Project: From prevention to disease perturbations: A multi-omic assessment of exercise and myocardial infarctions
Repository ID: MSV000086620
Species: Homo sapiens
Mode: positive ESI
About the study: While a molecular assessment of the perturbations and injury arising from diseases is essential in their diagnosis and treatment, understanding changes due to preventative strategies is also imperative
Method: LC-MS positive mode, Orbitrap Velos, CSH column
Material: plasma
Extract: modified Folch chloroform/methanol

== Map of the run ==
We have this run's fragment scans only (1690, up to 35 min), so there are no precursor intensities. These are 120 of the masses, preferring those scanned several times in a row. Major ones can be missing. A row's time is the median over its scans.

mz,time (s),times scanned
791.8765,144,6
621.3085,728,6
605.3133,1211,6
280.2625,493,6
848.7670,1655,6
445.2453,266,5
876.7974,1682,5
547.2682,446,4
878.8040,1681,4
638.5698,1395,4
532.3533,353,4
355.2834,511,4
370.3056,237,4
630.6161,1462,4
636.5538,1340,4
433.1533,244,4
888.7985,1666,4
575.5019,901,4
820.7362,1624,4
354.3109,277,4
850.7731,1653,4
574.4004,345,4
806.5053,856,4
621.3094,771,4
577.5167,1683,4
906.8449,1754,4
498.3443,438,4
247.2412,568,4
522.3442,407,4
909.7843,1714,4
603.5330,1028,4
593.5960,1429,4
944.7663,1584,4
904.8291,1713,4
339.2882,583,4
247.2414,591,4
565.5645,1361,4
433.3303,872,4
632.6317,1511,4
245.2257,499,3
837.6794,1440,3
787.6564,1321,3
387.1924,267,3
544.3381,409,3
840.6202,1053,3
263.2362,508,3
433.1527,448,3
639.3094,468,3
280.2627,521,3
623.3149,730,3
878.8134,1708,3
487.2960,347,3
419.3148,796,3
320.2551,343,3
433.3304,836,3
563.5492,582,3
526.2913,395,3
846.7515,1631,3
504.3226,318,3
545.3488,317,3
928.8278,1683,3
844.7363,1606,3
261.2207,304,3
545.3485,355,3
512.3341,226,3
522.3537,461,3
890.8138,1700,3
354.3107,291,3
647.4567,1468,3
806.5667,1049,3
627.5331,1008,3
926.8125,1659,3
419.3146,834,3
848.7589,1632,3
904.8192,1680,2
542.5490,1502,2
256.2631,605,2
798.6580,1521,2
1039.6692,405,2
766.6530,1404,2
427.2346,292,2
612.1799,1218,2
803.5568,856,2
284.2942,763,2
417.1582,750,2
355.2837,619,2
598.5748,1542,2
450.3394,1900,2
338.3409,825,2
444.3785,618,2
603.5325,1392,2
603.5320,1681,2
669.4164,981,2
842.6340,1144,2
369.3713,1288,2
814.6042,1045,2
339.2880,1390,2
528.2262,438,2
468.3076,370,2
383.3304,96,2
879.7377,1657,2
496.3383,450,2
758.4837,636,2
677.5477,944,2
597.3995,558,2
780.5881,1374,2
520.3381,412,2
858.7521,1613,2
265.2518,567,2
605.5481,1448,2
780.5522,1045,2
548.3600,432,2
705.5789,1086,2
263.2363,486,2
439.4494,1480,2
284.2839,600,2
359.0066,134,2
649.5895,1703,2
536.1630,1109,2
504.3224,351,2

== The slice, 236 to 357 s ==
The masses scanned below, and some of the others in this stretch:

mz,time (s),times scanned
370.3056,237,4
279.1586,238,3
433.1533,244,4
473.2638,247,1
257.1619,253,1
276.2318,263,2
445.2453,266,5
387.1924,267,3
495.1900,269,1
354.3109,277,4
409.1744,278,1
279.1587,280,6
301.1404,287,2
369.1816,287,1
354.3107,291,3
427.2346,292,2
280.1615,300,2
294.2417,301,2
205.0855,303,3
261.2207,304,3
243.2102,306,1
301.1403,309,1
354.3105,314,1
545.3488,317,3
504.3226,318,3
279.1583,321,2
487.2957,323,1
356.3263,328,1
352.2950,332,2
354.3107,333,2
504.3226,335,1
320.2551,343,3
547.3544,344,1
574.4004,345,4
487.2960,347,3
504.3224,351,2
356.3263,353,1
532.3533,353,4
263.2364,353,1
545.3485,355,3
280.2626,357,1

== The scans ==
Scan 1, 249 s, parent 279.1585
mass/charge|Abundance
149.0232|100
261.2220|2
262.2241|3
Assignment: C16H23O4+; most likely C16H22O4 as [M+H]+. No structure assigned. Estimated probability 0.99. Likely class: Benzene and substituted derivatives.
Peaks:
  m/z 149.0232 C8H5O3+

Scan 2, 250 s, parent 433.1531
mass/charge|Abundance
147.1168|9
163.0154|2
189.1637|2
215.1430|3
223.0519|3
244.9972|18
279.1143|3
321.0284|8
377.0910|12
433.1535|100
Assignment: Losses from the precursor: C4H8 to 377.0910. By mass alone: 147.1168 C11H15+. Formula candidates: C19H31O7P2+ 0.32. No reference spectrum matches.

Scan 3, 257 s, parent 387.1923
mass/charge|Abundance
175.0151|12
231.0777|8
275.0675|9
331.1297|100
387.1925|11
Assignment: Losses from the precursor: C4H8 to 331.1297. Formula candidates: C19H32O6P+ 0.46. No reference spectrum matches.

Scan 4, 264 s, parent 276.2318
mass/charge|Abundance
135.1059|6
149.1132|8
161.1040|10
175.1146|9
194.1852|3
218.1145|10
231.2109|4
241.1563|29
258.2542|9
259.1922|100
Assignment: The ion is C18H30NO+. A better scan would help confirm this.

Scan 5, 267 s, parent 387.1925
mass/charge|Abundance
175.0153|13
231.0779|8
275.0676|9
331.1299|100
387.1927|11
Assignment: Losses from the precursor: C4H8 to 331.1299. Formula candidates: C19H32O6P+ 0.21. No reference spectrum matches.

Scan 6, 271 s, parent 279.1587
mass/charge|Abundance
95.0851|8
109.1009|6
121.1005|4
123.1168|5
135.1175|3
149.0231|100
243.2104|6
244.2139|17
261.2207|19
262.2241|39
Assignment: C16H23O4+; most likely C16H22O4 as [M+H]+. No structure assigned. Estimated probability 0.79. Likely class: Benzene and substituted derivatives. A better scan would help confirm this.
Peaks:
  m/z 149.0231 C8H5O3+
  m/z 123.1168 C9H15+
  m/z 109.1009 C8H13+
  m/z 95.0851 C7H11+
Possible structures for C16H22O4 [M+H]+ (probability):
  0.11 Dibutyl phthalate, CCCCOC(=O)c1ccccc1C(=O)OCCCC
  0.09 Diisobutyl phthalate, CC(C)COC(=O)c1ccccc1C(=O)OCC(C)C
  0.03 MEHP, CCCCC(CC)COC(=O)c1ccccc1C(=O)O
  0.77 something else

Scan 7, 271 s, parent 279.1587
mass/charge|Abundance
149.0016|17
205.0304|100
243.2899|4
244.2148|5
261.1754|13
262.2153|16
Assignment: The ion is C16H23O4+. A better scan would help confirm this. Some main peaks are unassigned, so the spectrum may be mixed.

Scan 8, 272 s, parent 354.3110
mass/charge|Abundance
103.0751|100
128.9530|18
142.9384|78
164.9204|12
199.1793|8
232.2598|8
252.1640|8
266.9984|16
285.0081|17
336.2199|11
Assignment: Reads as siloxane background ion. A better scan would help confirm this. Estimated probability 0.93.

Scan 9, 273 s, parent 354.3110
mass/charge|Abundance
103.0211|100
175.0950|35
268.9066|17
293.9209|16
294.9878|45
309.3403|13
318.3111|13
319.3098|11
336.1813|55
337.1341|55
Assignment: Reads as siloxane background ion. A better scan would help confirm this. Estimated probability 0.93.

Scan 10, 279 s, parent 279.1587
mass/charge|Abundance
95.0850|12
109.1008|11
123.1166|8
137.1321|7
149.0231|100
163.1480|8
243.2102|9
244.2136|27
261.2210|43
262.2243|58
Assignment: C16H23O4+; most likely C16H22O4 as [M+H]+. No structure assigned.

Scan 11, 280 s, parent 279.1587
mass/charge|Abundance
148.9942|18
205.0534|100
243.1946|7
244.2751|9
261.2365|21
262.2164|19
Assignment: The ion is C16H23O4+. A better scan would help confirm this. Some main peaks are unassigned, so the spectrum may be mixed.

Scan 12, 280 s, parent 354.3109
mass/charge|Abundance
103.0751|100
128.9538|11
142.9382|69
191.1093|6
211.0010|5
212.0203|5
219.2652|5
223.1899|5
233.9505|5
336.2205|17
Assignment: Reads as siloxane background ion. A better scan would help confirm this. Estimated probability 0.93.

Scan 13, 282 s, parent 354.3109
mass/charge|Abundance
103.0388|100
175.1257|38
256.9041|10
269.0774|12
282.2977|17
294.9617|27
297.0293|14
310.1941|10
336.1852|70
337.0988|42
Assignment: Reads as siloxane background ion. A better scan would help confirm this. Estimated probability 0.93.

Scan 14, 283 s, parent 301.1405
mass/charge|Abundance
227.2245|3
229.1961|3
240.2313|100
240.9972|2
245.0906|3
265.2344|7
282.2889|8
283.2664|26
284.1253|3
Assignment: The ion is C16H22NaO4+. This ion alone may not settle the call.

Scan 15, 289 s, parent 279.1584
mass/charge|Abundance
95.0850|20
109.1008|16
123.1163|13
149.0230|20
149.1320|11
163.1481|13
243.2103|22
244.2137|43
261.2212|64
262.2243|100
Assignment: C16H23O4+; most likely C16H22O4 as [M+H]+. No structure assigned.

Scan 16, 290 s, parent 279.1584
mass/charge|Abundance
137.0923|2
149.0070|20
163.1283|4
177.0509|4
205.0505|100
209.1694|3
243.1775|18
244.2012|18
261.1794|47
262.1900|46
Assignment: The ion is C16H23O4+. A better scan would help confirm this. Some main peaks are unassigned, so the spectrum may be mixed.

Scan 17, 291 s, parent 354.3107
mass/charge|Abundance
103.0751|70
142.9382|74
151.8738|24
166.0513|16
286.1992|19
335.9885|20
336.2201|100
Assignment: Tentative composition C20H40N3O2+. A better scan would help confirm this.

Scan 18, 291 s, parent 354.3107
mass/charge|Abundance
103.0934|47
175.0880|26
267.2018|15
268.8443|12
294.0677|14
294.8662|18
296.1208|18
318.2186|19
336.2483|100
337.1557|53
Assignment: Tentative composition C20H40N3O2+. A better scan would help confirm this. Some main peaks are unassigned, so the spectrum may be mixed.

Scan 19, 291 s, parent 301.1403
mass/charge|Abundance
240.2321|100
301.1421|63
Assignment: The ion is C16H22NaO4+. This ion alone may not settle the call.

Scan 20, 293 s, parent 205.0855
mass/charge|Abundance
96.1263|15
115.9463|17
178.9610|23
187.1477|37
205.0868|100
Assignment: The ion is C12H13O3+. A better scan would help confirm this.

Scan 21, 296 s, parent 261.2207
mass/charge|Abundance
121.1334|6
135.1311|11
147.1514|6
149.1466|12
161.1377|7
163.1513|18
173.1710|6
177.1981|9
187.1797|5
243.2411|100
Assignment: Tentative composition C18H29O+. A better scan would help confirm this. Some main peaks are unassigned, so the spectrum may be mixed.

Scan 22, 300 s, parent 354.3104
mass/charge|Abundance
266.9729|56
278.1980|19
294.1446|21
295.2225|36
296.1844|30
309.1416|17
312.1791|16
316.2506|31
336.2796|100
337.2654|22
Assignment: Tentative composition C20H40N3O2+. A better scan would help confirm this. Some main peaks are unassigned, so the spectrum may be mixed.

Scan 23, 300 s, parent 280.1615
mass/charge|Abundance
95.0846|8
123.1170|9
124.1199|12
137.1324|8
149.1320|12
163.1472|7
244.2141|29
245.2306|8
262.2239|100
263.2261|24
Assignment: By mass alone: 123.1170 C9H15+. No formula scored well. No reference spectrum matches.

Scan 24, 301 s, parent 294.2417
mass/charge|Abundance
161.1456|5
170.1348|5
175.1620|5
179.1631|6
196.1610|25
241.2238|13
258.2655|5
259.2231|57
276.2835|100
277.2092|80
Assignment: The ion is C18H32NO2+. A better scan would help confirm this. Some main peaks are unassigned, so the spectrum may be mixed.

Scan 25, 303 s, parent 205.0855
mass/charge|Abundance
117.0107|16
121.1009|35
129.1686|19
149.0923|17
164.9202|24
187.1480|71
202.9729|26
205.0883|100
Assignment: Tentative composition C12H13O3+. A better scan would help confirm this.

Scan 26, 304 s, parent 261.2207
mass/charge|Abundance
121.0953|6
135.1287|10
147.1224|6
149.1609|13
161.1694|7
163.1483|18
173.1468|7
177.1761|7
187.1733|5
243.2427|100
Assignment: The ion is C18H29O+. A better scan would help confirm this. Some main peaks are unassigned, so the spectrum may be mixed.

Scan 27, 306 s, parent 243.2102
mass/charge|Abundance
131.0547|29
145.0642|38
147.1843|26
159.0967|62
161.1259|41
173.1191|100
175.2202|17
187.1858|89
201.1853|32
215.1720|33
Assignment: Tentative composition C18H27+. This ion alone may not settle the call. Some main peaks are unassigned, so the spectrum may be mixed.

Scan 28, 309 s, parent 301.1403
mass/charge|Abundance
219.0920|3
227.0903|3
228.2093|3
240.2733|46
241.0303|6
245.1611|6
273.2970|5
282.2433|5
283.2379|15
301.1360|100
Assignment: The ion is C16H22NaO4+. This ion alone may not settle the call.

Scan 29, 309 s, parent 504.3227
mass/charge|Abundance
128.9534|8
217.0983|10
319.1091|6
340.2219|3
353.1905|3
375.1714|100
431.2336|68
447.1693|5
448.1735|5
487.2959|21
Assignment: Tentative composition C29H47NO4P+. Estimated probability 0.59.
Peaks:
  m/z 487.2959 C29H44O4P+ (NH3 lost)
  m/z 431.2336 C25H36O4P+ (C4H11N lost)
  m/z 375.1714 C21H28O4P+
  m/z 319.1091 C17H20O4P+
  m/z 217.0983 C10H18O3P+
Possible structures for C29H43O4P [M+NH4]+ (probability):
  0.47 CC(C)(C)c1cc2c(c(C(C)(C)C)c1)OP(=O)(O)Oc1c(cc(C(C)(C)C)cc1C(C)(C)C)C2
  0.53 something else

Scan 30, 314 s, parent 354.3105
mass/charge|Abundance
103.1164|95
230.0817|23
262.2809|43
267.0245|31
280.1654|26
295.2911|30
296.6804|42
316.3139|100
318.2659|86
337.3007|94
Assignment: Reads as siloxane background ion. A better scan would help confirm this. Estimated probability 0.93.

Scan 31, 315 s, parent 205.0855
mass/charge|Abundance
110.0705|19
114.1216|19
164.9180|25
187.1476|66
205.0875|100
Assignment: Tentative composition C12H13O3+. A better scan would help confirm this.

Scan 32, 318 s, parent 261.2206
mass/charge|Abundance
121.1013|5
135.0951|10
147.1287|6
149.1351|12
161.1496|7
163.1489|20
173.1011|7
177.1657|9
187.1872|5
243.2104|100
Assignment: C18H29O+; most likely C18H28O as [M+H]+. No structure assigned. Estimated probability 0.79.
Peaks:
  m/z 243.2104 C18H27+ (H2O lost)
  m/z 163.1489 C12H19+ (C6H10O lost)
  m/z 121.1013 C9H13+

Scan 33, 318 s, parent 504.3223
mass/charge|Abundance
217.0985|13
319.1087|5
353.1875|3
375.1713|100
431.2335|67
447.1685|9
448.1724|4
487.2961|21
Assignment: Tentative composition C29H47NO4P+. Estimated probability 0.59.
Peaks:
  m/z 487.2961 C29H44O4P+ (NH3 lost)
  m/z 431.2335 C25H36O4P+ (C4H11N lost)
  m/z 375.1713 C21H28O4P+
  m/z 319.1087 C17H20O4P+
  m/z 217.0985 C10H18O3P+
Possible structures for C29H43O4P [M+NH4]+ (probability):
  0.47 CC(C)(C)c1cc2c(c(C(C)(C)C)c1)OP(=O)(O)Oc1c(cc(C(C)(C)C)cc1C(C)(C)C)C2
  0.53 something else

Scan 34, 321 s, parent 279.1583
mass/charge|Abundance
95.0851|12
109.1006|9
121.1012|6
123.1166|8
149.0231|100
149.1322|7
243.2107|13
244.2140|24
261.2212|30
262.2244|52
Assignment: C16H23O4+; most likely C16H22O4 as [M+H]+. No structure assigned.

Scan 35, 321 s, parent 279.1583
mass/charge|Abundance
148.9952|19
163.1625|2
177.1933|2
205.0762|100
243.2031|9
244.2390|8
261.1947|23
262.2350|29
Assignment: The ion is C16H23O4+. A better scan would help confirm this. Some main peaks are unassigned, so the spectrum may be mixed.

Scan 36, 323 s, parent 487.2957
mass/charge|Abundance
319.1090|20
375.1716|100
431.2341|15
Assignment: Tentatively CC(C)(C)c1cc2c(c(C(C)(C)C)c1)OP(=O)(O)Oc1c(cc(C(C)(C)C)cc1C(C)(C)C)C2 (C29H43O4P, [M+H]+). Estimated probability 0.54. Likely class: Organic phosphoric acids and derivatives.
Peaks:
  m/z 431.2341 C25H36O4P+ (C4H8 lost)
  m/z 375.1716 C21H28O4P+
  m/z 319.1090 C17H20O4P+
Possible structures for C29H43O4P [M+H]+ (probability):
  0.54 CC(C)(C)c1cc2c(c(C(C)(C)C)c1)OP(=O)(O)Oc1c(cc(C(C)(C)C)cc1C(C)(C)C)C2
  0.04 CC(C)(C)c1ccc2c(C(C)(C)C)c1Cc1c(C(C)(C)C)ccc(c1C(C)(C)C)OP(=O)(O)O2
  0.04 COP1(=O)Oc2c(cc(C(C)(C)C)cc2C(C)(C)C)-c2cc(C(C)(C)C)cc(C(C)(C)C)c2O1
  0.04 CC(C)(C)c1cc2c(c(C(C)(C)C)c1)Cc1c(cc(C(C)(C)C)cc1C(C)(C)C)OP(=O)(O)O2
  0.34 something else

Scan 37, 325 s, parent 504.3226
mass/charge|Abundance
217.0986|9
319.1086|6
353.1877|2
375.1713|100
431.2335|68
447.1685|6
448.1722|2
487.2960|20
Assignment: Appears at about the same time as scan 36, and the two masses fit one molecule, C29H43O4P, as [M+H]+ there and [M+NH4]+ here. So this ion is probably C29H47NO4P+.
Peaks:
  m/z 487.2960 C29H44O4P+ (NH3 lost)
  m/z 431.2335 C25H36O4P+ (C4H11N lost)
  m/z 375.1713 C21H28O4P+
  m/z 319.1086 C17H20O4P+
  m/z 217.0986 C10H18O3P+
Possible structures for C29H43O4P [M+NH4]+ (probability):
  0.47 CC(C)(C)c1cc2c(c(C(C)(C)C)c1)OP(=O)(O)Oc1c(cc(C(C)(C)C)cc1C(C)(C)C)C2
  0.53 something else

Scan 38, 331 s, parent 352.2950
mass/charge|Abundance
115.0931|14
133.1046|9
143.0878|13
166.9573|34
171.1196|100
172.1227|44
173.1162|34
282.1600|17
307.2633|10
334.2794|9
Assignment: Tentative composition C20H38N3O2+. A better scan would help confirm this.

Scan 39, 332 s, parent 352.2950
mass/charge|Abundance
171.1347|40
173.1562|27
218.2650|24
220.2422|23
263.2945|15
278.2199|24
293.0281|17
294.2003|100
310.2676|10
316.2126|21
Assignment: Tentative composition C20H38N3O2+. A better scan would help confirm this. Some main peaks are unassigned, so the spectrum may be mixed.

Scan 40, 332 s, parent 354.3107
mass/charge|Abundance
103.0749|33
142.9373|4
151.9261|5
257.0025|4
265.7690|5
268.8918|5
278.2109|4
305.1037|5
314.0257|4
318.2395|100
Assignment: Reads as siloxane background ion. A better scan would help confirm this. Estimated probability 0.93.

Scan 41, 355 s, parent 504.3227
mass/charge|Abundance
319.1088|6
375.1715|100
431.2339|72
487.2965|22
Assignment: Tentative composition C29H47NO4P+. Estimated probability 0.59.
Peaks:
  m/z 487.2965 C29H44O4P+ (NH3 lost)
  m/z 431.2339 C25H36O4P+ (C4H11N lost)
  m/z 375.1715 C21H28O4P+
  m/z 319.1088 C17H20O4P+
Possible structures for C29H43O4P [M+NH4]+ (probability):
  0.47 CC(C)(C)c1cc2c(c(C(C)(C)C)c1)OP(=O)(O)Oc1c(cc(C(C)(C)C)cc1C(C)(C)C)C2
  0.53 something else

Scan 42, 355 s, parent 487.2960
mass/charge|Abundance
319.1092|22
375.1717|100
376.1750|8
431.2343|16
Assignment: Tentatively CC(C)(C)c1cc2c(c(C(C)(C)C)c1)OP(=O)(O)Oc1c(cc(C(C)(C)C)cc1C(C)(C)C)C2 (C29H43O4P, [M+H]+). Estimated probability 0.53. Likely class: Organic phosphoric acids and derivatives.
Peaks:
  m/z 431.2343 C25H36O4P+ (C4H8 lost)
  m/z 375.1717 C21H28O4P+
  m/z 319.1092 C17H20O4P+
Possible structures for C29H43O4P [M+H]+ (probability):
  0.53 CC(C)(C)c1cc2c(c(C(C)(C)C)c1)OP(=O)(O)Oc1c(cc(C(C)(C)C)cc1C(C)(C)C)C2
  0.04 CC(C)(C)c1ccc2c(C(C)(C)C)c1Cc1c(C(C)(C)C)ccc(c1C(C)(C)C)OP(=O)(O)O2
  0.04 COP1(=O)Oc2c(cc(C(C)(C)C)cc2C(C)(C)C)-c2cc(C(C)(C)C)cc(C(C)(C)C)c2O1
  0.04 CC(C)(C)c1cc2c(c(C(C)(C)C)c1)Cc1c(cc(C(C)(C)C)cc1C(C)(C)C)OP(=O)(O)O2
  0.35 something else

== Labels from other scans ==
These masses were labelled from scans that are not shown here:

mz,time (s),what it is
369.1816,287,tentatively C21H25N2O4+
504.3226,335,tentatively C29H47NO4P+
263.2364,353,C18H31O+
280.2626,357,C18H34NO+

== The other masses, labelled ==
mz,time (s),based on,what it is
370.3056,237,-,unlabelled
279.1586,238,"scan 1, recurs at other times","probably C16H22O4 [M+H]+ (perhaps background, or a peak's tail)"
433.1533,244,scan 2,unlabelled
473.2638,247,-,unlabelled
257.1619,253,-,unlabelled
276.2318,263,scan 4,probably C18H30NO+
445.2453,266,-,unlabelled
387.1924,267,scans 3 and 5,unlabelled
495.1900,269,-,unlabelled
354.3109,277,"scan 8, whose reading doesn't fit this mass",unlabelled
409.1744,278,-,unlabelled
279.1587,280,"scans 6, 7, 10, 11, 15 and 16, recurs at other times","probably C16H22O4 [M+H]+ (perhaps background, or a peak's tail)"
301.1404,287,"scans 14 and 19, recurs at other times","probably C16H22NaO4+ (perhaps background, or a peak's tail)"
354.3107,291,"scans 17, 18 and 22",tentatively C20H40N3O2+
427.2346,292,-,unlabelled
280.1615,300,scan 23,unlabelled
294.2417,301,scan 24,probably C18H32NO2+ (the spectrum may be mixed)
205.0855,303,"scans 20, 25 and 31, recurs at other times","probably C12H13O3+ (perhaps background, or a peak's tail)"
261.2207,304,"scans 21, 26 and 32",probably C18H28O [M+H]+
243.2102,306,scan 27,tentatively C18H27+ (the spectrum may be mixed)
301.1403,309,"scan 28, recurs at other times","probably C16H22NaO4+ (perhaps background, or a peak's tail)"
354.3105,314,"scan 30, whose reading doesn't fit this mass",unlabelled
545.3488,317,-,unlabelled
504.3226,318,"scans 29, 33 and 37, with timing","probably [M+NH4]+ of the molecule that gives 487.2957 (C29H43O4P), usually a lab contaminant"
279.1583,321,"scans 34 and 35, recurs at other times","probably C16H22O4 [M+H]+ (perhaps background, or a peak's tail)"
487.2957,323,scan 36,"tentatively CC(C)(C)c1cc2c(c(C(C)(C)C)c1)OP(=O)(O)Oc1c(cc(C(C)(C)C)cc1C(C)(C)C)C2, C29H43O4P [M+H]+, usually a lab contaminant"
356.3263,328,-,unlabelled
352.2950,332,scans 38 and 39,tentatively C20H38N3O2+
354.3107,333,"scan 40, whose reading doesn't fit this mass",unlabelled
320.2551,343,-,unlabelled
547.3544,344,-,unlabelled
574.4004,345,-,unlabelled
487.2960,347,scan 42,"tentatively CC(C)(C)c1cc2c(c(C(C)(C)C)c1)OP(=O)(O)Oc1c(cc(C(C)(C)C)cc1C(C)(C)C)C2, C29H43O4P [M+H]+, usually a lab contaminant"
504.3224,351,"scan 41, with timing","probably [M+NH4]+ of the molecule that gives 487.2960 (C29H43O4P), usually a lab contaminant"
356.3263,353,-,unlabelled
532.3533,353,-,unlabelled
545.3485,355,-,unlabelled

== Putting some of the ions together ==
- At 323 s, 2 masses probably come from one molecule, tentatively CC(C)(C)c1cc2c(c(C(C)(C)C)c1)OP(=O)(O)Oc1c(cc(C(C)(C)C)cc1C(C)(C)C)C2 (C29H43O4P), usually a lab contaminant: 487.2957 [M+H]+ and 504.3226 [M+NH4]+.
- At 347 s, 2 masses probably come from one molecule, tentatively CC(C)(C)c1cc2c(c(C(C)(C)C)c1)OP(=O)(O)Oc1c(cc(C(C)(C)C)cc1C(C)(C)C)C2 (C29H43O4P), usually a lab contaminant: 487.2960 [M+H]+ and 504.3224 [M+NH4]+.